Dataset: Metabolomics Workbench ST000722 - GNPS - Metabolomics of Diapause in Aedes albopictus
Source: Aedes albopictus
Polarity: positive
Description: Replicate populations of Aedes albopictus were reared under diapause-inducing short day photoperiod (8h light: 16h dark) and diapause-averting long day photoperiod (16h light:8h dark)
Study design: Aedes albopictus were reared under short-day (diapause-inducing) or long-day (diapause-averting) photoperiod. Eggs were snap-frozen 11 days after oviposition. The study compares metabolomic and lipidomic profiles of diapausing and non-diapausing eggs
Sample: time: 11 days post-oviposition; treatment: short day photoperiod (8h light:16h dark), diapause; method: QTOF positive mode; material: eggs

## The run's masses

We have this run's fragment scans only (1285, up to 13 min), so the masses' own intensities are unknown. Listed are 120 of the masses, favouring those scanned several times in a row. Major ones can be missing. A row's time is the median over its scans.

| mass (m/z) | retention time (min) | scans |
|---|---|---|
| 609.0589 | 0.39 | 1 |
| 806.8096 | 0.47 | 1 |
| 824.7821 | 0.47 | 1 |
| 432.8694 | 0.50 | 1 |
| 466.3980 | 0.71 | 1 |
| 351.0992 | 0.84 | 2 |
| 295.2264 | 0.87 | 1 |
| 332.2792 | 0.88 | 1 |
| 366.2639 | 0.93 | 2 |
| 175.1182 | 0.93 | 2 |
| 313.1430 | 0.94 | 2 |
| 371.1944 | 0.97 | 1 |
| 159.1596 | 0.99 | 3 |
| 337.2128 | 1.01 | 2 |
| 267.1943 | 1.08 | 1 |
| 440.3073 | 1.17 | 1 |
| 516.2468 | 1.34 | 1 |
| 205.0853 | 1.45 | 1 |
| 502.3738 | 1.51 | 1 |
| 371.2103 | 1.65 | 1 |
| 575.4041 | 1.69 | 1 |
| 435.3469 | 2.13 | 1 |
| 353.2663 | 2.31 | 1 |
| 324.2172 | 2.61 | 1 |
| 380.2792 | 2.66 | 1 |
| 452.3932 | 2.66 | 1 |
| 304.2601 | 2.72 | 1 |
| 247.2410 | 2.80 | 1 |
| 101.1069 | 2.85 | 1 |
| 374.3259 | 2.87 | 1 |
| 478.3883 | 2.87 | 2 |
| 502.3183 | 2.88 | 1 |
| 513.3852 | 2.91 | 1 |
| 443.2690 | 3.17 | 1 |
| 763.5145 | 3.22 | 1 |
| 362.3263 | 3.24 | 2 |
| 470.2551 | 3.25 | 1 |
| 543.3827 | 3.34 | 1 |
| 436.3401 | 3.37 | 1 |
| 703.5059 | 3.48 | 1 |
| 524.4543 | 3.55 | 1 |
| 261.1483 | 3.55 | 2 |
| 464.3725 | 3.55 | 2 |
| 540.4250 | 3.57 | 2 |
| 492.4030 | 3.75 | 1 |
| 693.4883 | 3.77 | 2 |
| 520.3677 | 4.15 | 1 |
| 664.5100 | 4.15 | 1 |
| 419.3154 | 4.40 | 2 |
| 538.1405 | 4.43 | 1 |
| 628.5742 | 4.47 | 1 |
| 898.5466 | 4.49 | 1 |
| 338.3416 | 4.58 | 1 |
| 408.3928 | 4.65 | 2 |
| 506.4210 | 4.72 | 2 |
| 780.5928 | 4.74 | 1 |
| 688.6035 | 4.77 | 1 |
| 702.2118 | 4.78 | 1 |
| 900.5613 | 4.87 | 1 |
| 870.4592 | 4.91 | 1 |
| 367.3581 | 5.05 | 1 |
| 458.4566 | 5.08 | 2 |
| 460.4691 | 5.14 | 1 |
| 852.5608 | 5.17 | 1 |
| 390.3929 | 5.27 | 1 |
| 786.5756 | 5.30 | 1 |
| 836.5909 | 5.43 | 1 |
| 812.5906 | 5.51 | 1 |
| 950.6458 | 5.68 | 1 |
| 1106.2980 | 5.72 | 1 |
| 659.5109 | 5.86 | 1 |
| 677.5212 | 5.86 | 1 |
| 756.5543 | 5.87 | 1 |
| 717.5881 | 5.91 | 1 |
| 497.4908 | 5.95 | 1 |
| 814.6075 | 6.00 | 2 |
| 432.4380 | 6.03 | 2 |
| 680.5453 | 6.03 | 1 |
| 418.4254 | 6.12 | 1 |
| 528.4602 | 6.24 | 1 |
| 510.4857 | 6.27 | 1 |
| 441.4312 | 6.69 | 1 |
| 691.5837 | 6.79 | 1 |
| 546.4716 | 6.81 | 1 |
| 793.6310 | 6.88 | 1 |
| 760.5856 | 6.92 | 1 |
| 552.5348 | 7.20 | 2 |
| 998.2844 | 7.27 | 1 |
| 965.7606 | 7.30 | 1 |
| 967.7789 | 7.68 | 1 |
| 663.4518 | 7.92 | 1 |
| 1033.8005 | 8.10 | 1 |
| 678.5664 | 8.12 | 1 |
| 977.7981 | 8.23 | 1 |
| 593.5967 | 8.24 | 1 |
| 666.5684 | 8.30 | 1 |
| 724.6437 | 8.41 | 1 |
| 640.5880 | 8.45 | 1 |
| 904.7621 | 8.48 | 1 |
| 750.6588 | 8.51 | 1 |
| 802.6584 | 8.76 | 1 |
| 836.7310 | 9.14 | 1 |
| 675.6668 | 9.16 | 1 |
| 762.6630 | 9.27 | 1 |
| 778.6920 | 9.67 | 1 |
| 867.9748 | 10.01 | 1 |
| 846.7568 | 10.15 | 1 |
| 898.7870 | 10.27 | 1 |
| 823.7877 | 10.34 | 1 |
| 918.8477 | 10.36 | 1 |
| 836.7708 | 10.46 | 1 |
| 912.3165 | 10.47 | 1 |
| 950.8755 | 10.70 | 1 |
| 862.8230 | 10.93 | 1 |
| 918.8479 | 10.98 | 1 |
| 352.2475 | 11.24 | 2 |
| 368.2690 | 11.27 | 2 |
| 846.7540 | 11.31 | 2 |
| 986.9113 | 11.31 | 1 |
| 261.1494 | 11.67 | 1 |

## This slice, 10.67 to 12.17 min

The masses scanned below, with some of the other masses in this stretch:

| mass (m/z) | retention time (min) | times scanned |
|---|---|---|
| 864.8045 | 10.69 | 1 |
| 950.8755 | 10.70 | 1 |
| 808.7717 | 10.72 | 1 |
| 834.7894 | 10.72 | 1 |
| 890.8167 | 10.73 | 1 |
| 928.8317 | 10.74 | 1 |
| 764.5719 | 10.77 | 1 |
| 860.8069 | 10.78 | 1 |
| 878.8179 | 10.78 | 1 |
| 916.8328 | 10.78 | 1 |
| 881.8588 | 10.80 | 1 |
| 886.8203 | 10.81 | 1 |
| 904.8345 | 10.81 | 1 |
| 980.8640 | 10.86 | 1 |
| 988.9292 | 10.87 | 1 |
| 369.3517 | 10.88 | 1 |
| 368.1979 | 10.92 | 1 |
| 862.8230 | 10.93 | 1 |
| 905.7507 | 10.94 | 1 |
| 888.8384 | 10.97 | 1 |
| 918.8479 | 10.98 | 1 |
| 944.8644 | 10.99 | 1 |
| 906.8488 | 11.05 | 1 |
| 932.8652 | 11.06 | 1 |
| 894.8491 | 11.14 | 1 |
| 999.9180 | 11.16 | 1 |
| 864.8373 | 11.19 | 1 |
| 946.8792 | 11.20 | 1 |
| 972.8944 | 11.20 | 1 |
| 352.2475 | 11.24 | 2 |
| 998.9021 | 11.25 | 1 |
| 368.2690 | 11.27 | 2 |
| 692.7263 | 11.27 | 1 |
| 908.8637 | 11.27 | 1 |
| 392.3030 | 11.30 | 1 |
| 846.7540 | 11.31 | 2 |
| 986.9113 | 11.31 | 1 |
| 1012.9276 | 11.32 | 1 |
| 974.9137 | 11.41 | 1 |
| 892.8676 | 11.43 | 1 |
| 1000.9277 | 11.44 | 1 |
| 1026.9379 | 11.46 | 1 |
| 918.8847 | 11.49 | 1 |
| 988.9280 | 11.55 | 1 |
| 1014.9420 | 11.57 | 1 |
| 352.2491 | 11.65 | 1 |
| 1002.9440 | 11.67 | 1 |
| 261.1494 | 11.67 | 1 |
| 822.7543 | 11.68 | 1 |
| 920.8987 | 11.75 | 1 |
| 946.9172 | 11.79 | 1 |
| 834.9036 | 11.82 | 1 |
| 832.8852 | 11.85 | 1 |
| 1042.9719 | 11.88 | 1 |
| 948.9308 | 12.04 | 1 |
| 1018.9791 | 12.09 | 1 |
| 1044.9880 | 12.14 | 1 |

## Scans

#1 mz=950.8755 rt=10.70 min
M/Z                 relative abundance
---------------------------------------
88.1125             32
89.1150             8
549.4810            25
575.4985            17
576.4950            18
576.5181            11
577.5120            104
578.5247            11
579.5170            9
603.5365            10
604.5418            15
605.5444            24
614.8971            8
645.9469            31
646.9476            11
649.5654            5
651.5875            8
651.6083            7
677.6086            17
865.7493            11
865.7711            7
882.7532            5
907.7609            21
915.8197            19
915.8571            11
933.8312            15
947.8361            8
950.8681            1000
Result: Fragments with one fitting formula: 88.1125 C5H14N+.

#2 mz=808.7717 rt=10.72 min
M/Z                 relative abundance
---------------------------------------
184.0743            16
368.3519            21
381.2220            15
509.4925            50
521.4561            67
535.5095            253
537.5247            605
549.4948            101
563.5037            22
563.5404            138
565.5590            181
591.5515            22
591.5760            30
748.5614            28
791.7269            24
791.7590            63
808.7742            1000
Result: Ion C51H102NO5+, likely [M+NH4]+ of C51H98O5; structure open. Estimated probability 0.95.
Assigned peaks: 808.7742: precursor; 563.5404: C37H71O3+; 537.5247: C35H69O3+; 535.5095: C35H67O3+; 509.4925: C33H65O3+

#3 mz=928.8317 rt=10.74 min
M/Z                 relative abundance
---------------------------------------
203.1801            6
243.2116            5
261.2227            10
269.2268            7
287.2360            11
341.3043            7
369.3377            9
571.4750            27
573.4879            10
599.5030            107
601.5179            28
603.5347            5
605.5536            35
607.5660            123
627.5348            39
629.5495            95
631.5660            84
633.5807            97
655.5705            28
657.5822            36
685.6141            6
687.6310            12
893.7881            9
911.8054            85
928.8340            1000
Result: Composition C59H110NO6+; not identified further. Estimated probability 1.00. Likely class: Glycerolipids.
Assigned peaks: 928.8340: precursor; 911.8054: C59H107O6+ (loss of NH3); 687.6310: C45H83O4+; 685.6141: C45H81O4+; 657.5822: C43H77O4+; 633.5807: C41H77O4+; 631.5660: C41H75O4+; 629.5495: C41H73O4+; 627.5348: C41H71O4+; 607.5660: C39H75O4+; 603.5347: C39H71O4+; 601.5179: C39H69O4+; 599.5030: C39H67O4+; 573.4879: C37H65O4+; 341.3043: C21H41O3+; 287.2360: C20H31O+; 269.2268: C20H29+; 243.2116: C18H27+; 203.1801: C15H23+

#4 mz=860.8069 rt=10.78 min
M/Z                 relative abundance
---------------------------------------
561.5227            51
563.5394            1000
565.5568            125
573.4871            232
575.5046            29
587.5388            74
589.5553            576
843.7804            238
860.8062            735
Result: Ion C55H106NO5+, likely [M+NH4]+ of C55H102O5; structure open. Estimated probability 0.99.
Assigned peaks: 860.8062: precursor; 843.7804: C55H103O5+ (loss of NH3); 589.5553: C39H73O3+; 587.5388: C39H71O3+; 565.5568: C37H73O3+; 563.5394: C37H71O3+; 561.5227: C37H69O3+

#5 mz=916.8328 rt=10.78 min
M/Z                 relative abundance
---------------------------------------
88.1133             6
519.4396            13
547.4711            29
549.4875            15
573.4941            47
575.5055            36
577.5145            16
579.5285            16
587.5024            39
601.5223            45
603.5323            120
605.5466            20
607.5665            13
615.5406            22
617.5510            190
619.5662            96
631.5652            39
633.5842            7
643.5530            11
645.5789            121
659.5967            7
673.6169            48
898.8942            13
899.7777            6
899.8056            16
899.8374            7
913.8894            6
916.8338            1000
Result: Composition C58H110NO6+; not identified further. Estimated probability 0.99.
Assigned peaks: 916.8338: precursor; 899.8056: C58H107O6+ (loss of NH3); 645.5789: C42H77O4+; 631.5652: C41H75O4+; 619.5662: C40H75O4+; 617.5510: C40H73O4+; 607.5665: C39H75O4+; 605.5466: C39H73O4+; 603.5323: C39H71O4+; 587.5024: C38H67O4+; 575.5055: C37H67O4+; 549.4875: C35H65O4+; 547.4711: C35H63O4+; 519.4396: C33H59O4+

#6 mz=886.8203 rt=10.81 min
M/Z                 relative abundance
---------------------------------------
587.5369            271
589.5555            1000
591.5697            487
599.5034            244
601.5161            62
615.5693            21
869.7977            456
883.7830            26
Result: Ion formula probably C57H108NO5+.
Assigned peaks: 869.7977: C57H105O5+ (loss of NH3); 601.5161: C39H69O4+; 591.5697: C39H75O3+; 589.5555: C39H73O3+; 587.5369: C39H71O3+

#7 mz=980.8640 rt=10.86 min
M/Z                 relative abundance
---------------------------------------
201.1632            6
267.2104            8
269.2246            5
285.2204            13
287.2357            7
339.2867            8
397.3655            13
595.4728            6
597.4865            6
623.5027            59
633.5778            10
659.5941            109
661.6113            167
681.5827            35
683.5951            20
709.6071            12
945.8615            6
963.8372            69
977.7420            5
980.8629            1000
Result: [M+NH4]+ of TG 60:6, C63H110O6 (rule-based lipid annotation).
Assigned peaks: 980.8629: precursor; 963.8372: C63H111O6+ (loss of NH3); 683.5951: C45H79O4+; 681.5827: C45H77O4+; 661.6113: C43H81O4+; 659.5941: C43H79O4+; 633.5778: C41H77O4+; 623.5027: C41H67O4+; 397.3655: C25H49O3+; 339.2867: C21H39O3+; 287.2357: C20H31O+; 285.2204: C20H29O+; 267.2104: C20H27+

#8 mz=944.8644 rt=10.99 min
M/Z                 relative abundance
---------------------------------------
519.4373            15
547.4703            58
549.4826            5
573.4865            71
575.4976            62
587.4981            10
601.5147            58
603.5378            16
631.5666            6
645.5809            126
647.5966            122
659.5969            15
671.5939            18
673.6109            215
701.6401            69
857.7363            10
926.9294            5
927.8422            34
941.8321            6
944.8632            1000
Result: Level 3: TG 57:3 | C60H110O6 | [M+NH4]+.
Assigned peaks: 944.8632: precursor; 701.6401: C46H85O4+; 673.6109: C44H81O4+; 671.5939: C44H79O4+; 659.5969: C43H79O4+; 647.5966: C42H79O4+; 645.5809: C42H77O4+; 601.5147: C39H69O4+; 573.4865: C37H65O4+; 547.4703: C35H63O4+; 519.4373: C33H59O4+

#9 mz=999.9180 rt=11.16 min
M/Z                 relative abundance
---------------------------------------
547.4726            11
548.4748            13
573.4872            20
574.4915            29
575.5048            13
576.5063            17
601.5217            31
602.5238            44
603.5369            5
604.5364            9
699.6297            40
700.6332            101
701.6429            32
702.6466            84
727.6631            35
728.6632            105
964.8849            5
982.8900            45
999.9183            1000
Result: Ion formula probably C64H120NO6+.

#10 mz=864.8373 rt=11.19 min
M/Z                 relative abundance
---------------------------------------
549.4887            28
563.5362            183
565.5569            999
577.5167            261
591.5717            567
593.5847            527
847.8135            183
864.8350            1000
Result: Ion formula probably C55H110NO5+.
Assigned peaks: 864.8350: precursor; 847.8135: C55H107O5+ (loss of NH3); 593.5847: C39H77O3+; 591.5717: C39H75O3+; 565.5569: C37H73O3+; 563.5362: C37H71O3+

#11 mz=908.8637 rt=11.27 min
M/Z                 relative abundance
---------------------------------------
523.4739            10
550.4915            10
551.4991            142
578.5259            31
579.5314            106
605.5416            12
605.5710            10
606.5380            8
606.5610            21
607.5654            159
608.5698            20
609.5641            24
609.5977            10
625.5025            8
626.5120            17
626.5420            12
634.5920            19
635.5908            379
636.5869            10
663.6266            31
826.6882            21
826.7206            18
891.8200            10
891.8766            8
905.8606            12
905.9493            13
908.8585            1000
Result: Lipid: TG 54:0 (C57H110O6, [M+NH4]+). Only the total of carbons and double bonds is known.
Assigned peaks: 908.8585: precursor; 663.6266: C43H83O4+; 607.5654: C39H75O4+; 579.5314: C37H71O4+; 551.4991: C35H67O4+

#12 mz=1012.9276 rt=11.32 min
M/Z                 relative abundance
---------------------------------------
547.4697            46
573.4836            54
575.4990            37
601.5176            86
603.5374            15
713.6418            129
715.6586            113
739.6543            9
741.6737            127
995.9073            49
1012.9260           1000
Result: triacylglycerol; TG 62:4; C65H118O6; [M+NH4]+.
Assigned peaks: 1012.9260: precursor; 741.6737: C49H89O4+; 739.6543: C49H87O4+; 715.6586: C47H87O4+; 713.6418: C47H85O4+; 603.5374: C39H71O4+; 601.5176: C39H69O4+; 575.4990: C37H67O4+; 573.4836: C37H65O4+

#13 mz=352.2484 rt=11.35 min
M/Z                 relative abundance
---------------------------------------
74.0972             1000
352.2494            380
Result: Composition C20H34NO4+; not identified further. Estimated probability 0.95.
Assigned peaks: 352.2494: precursor; 74.0972: C4H12N+

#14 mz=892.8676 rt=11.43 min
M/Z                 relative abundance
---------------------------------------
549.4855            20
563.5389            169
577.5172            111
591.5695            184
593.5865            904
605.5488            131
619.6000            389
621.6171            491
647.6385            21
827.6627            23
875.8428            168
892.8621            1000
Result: Ion formula probably C57H114NO5+.
Assigned peaks: 892.8621: precursor; 875.8428: C57H111O5+ (loss of NH3); 621.6171: C41H81O3+; 619.6000: C41H79O3+; 593.5865: C39H77O3+; 591.5695: C39H75O3+; 563.5389: C37H71O3+

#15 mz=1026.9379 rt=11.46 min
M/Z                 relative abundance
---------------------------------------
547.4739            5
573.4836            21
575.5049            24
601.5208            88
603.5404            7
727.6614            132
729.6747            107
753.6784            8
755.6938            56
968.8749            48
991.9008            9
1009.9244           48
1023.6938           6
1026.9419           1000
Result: Ion formula probably C66H124NO6+.
Assigned peaks: 1026.9419: precursor; 991.9008: C66H119O5+ (loss of H2O + NH3); 968.8749: C63H116O6+•; 755.6938: C50H91O4+; 753.6784: C50H89O4+; 729.6747: C48H89O4+; 727.6614: C48H87O4+; 601.5208: C39H69O4+; 575.5049: C37H67O4+; 573.4836: C37H65O4+

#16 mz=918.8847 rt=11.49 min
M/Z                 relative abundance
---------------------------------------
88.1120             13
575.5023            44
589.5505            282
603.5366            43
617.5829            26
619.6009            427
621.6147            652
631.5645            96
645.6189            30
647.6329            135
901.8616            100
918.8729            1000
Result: Ion formula probably C59H116NO5+.
Assigned peaks: 918.8729: precursor; 901.8616: C59H113O5+ (loss of NH3); 647.6329: C43H83O3+; 645.6189: C43H81O3+; 621.6147: C41H81O3+; 619.6009: C41H79O3+

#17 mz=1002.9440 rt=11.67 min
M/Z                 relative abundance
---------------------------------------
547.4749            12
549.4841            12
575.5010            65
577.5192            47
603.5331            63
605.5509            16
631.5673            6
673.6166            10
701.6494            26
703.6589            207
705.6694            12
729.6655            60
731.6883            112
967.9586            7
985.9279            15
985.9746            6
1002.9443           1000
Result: Composition C64H124NO6+; not identified further. This scan alone may not settle the call. Estimated probability 0.94.
Assigned peaks: 1002.9443: precursor; 731.6883: C48H91O4+; 729.6655: C47H87NO4+•; 703.6589: C46H87O4+; 605.5509: C39H73O4+; 603.5331: C39H71O4+; 577.5192: C37H69O4+; 575.5010: C37H67O4+

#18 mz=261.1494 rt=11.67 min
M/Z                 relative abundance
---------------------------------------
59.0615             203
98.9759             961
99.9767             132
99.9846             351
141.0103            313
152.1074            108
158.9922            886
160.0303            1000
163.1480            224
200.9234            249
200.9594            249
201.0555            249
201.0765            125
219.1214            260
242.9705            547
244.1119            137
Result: Fragments with one fitting formula: 163.1480 C12H19+, 152.1074 C9H14NO+.

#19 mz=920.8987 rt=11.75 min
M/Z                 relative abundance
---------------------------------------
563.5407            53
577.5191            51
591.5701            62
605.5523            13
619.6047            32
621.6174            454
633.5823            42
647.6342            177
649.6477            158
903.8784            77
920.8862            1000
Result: Ion formula probably C59H118NO5+.
Assigned peaks: 649.6477: C43H85O3+; 647.6342: C43H83O3+; 621.6174: C41H81O3+; 619.6047: C41H79O3+; 591.5701: C39H75O3+; 563.5407: C37H71O3+

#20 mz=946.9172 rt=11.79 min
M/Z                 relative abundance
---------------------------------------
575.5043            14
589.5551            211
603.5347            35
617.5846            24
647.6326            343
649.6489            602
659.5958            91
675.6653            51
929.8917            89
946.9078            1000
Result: Ion formula probably C61H120NO5+.
Assigned peaks: 946.9078: precursor; 929.8917: C61H117O5+ (loss of NH3); 675.6653: C45H87O3+; 649.6489: C43H85O3+; 647.6326: C43H83O3+; 589.5551: C39H73O3+

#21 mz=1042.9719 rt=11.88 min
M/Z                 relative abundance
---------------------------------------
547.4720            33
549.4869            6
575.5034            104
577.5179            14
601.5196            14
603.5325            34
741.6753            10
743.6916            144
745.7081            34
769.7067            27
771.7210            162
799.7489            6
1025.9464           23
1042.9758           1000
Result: Ion formula probably C67H128NO6+.
Assigned peaks: 1042.9758: precursor; 1025.9464: C67H125O6+ (loss of NH3); 771.7210: C51H95O4+; 769.7067: C51H93O4+; 745.7081: C49H93O4+; 743.6916: C49H91O4+; 741.6753: C49H89O4+; 603.5325: C39H71O4+; 601.5196: C39H69O4+; 577.5179: C37H69O4+; 575.5034: C37H67O4+

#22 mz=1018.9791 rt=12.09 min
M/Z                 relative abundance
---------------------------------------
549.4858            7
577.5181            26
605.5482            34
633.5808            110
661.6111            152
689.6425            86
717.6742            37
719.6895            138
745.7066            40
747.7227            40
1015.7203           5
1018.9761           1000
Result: Level 3: TG 62:1 | C65H124O6 | [M+NH4]+. Sum composition; the individual chains are not resolved.
Assigned peaks: 1018.9761: precursor; 747.7227: C49H95O4+; 745.7066: C49H93O4+; 719.6895: C47H91O4+; 717.6742: C47H89O4+; 689.6425: C45H85O4+; 661.6111: C43H81O4+; 633.5808: C41H77O4+; 605.5482: C39H73O4+; 577.5181: C37H69O4+

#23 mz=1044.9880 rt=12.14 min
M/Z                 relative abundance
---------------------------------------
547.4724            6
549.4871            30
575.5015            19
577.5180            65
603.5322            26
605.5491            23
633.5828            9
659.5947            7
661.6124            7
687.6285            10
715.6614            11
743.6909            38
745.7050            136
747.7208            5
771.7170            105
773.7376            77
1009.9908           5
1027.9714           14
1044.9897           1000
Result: Ion formula probably C67H130NO6+.
Assigned peaks: 1044.9897: precursor; 773.7376: C51H97O4+; 771.7170: C51H95O4+; 747.7208: C49H95O4+; 745.7050: C49H93O4+; 743.6909: C49H91O4+; 715.6614: C47H87O4+; 687.6285: C45H83O4+; 661.6124: C43H81O4+; 659.5947: C43H79O4+; 633.5828: C41H77O4+; 605.5491: C39H73O4+; 603.5322: C39H71O4+; 577.5180: C37H69O4+; 575.5015: C37H67O4+

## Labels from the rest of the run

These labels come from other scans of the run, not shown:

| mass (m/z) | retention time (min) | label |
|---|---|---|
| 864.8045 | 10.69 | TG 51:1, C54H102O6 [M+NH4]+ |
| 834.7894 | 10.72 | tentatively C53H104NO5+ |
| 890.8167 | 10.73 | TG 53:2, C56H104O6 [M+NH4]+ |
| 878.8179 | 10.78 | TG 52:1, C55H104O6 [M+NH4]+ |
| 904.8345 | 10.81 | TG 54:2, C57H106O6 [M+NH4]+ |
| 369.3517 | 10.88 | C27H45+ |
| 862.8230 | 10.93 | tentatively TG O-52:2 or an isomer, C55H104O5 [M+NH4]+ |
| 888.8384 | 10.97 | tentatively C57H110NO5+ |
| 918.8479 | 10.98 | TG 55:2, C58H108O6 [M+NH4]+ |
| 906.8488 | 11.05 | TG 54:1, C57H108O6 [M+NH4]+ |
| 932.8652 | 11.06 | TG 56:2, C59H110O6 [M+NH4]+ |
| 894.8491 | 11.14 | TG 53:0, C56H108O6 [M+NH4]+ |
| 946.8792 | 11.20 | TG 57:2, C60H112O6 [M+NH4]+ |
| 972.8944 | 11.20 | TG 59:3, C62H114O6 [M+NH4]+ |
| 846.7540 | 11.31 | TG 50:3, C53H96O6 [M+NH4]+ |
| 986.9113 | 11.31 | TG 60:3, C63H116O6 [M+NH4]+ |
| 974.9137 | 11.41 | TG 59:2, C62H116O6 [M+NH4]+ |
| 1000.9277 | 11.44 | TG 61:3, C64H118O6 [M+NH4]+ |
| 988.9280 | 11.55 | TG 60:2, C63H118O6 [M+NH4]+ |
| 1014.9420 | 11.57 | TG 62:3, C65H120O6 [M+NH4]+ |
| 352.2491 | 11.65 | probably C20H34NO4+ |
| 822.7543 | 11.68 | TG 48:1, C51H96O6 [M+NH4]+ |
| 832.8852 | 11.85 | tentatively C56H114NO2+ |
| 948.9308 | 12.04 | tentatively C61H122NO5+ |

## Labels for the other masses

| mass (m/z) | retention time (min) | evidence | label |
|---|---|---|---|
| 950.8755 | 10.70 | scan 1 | unlabelled |
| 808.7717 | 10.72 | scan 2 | probably C51H98O5 [M+NH4]+ |
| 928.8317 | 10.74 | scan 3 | C59H110NO6+ |
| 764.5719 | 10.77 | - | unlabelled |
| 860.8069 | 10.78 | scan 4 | probably C55H102O5 [M+NH4]+ |
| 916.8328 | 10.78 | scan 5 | C58H110NO6+ |
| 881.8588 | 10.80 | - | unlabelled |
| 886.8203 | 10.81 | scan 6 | tentatively C57H108NO5+ |
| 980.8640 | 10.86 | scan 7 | TG 60:6, C63H110O6 [M+NH4]+ |
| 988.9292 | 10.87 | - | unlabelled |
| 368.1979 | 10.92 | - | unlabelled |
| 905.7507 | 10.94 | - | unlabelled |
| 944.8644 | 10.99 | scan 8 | TG 57:3, C60H110O6 [M+NH4]+ |
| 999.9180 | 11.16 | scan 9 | perhaps an isotope peak of C64H120NO6+ |
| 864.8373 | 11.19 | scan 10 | tentatively C55H110NO5+ |
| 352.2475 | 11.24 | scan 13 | C20H34NO4+ |
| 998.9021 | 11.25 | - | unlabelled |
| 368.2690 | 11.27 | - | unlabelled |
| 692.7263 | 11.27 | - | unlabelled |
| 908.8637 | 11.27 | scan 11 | TG 54:0, C57H110O6 [M+NH4]+ |
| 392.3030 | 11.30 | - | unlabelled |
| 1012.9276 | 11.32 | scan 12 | TG 62:4, C65H118O6 [M+NH4]+ |
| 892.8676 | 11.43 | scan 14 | tentatively C57H114NO5+ |
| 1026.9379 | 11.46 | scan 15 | tentatively C66H124NO6+ |
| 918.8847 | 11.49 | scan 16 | tentatively C59H116NO5+ |
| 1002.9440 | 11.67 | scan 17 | probably C64H124NO6+ |
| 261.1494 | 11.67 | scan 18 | unlabelled |
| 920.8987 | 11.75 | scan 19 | tentatively C59H118NO5+ |
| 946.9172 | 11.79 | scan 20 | tentatively C61H120NO5+ |
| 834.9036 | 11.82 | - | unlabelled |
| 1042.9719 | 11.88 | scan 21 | tentatively C67H128NO6+ |
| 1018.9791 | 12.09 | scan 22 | TG 62:1, C65H124O6 [M+NH4]+ |
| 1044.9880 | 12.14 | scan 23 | tentatively C67H130NO6+ |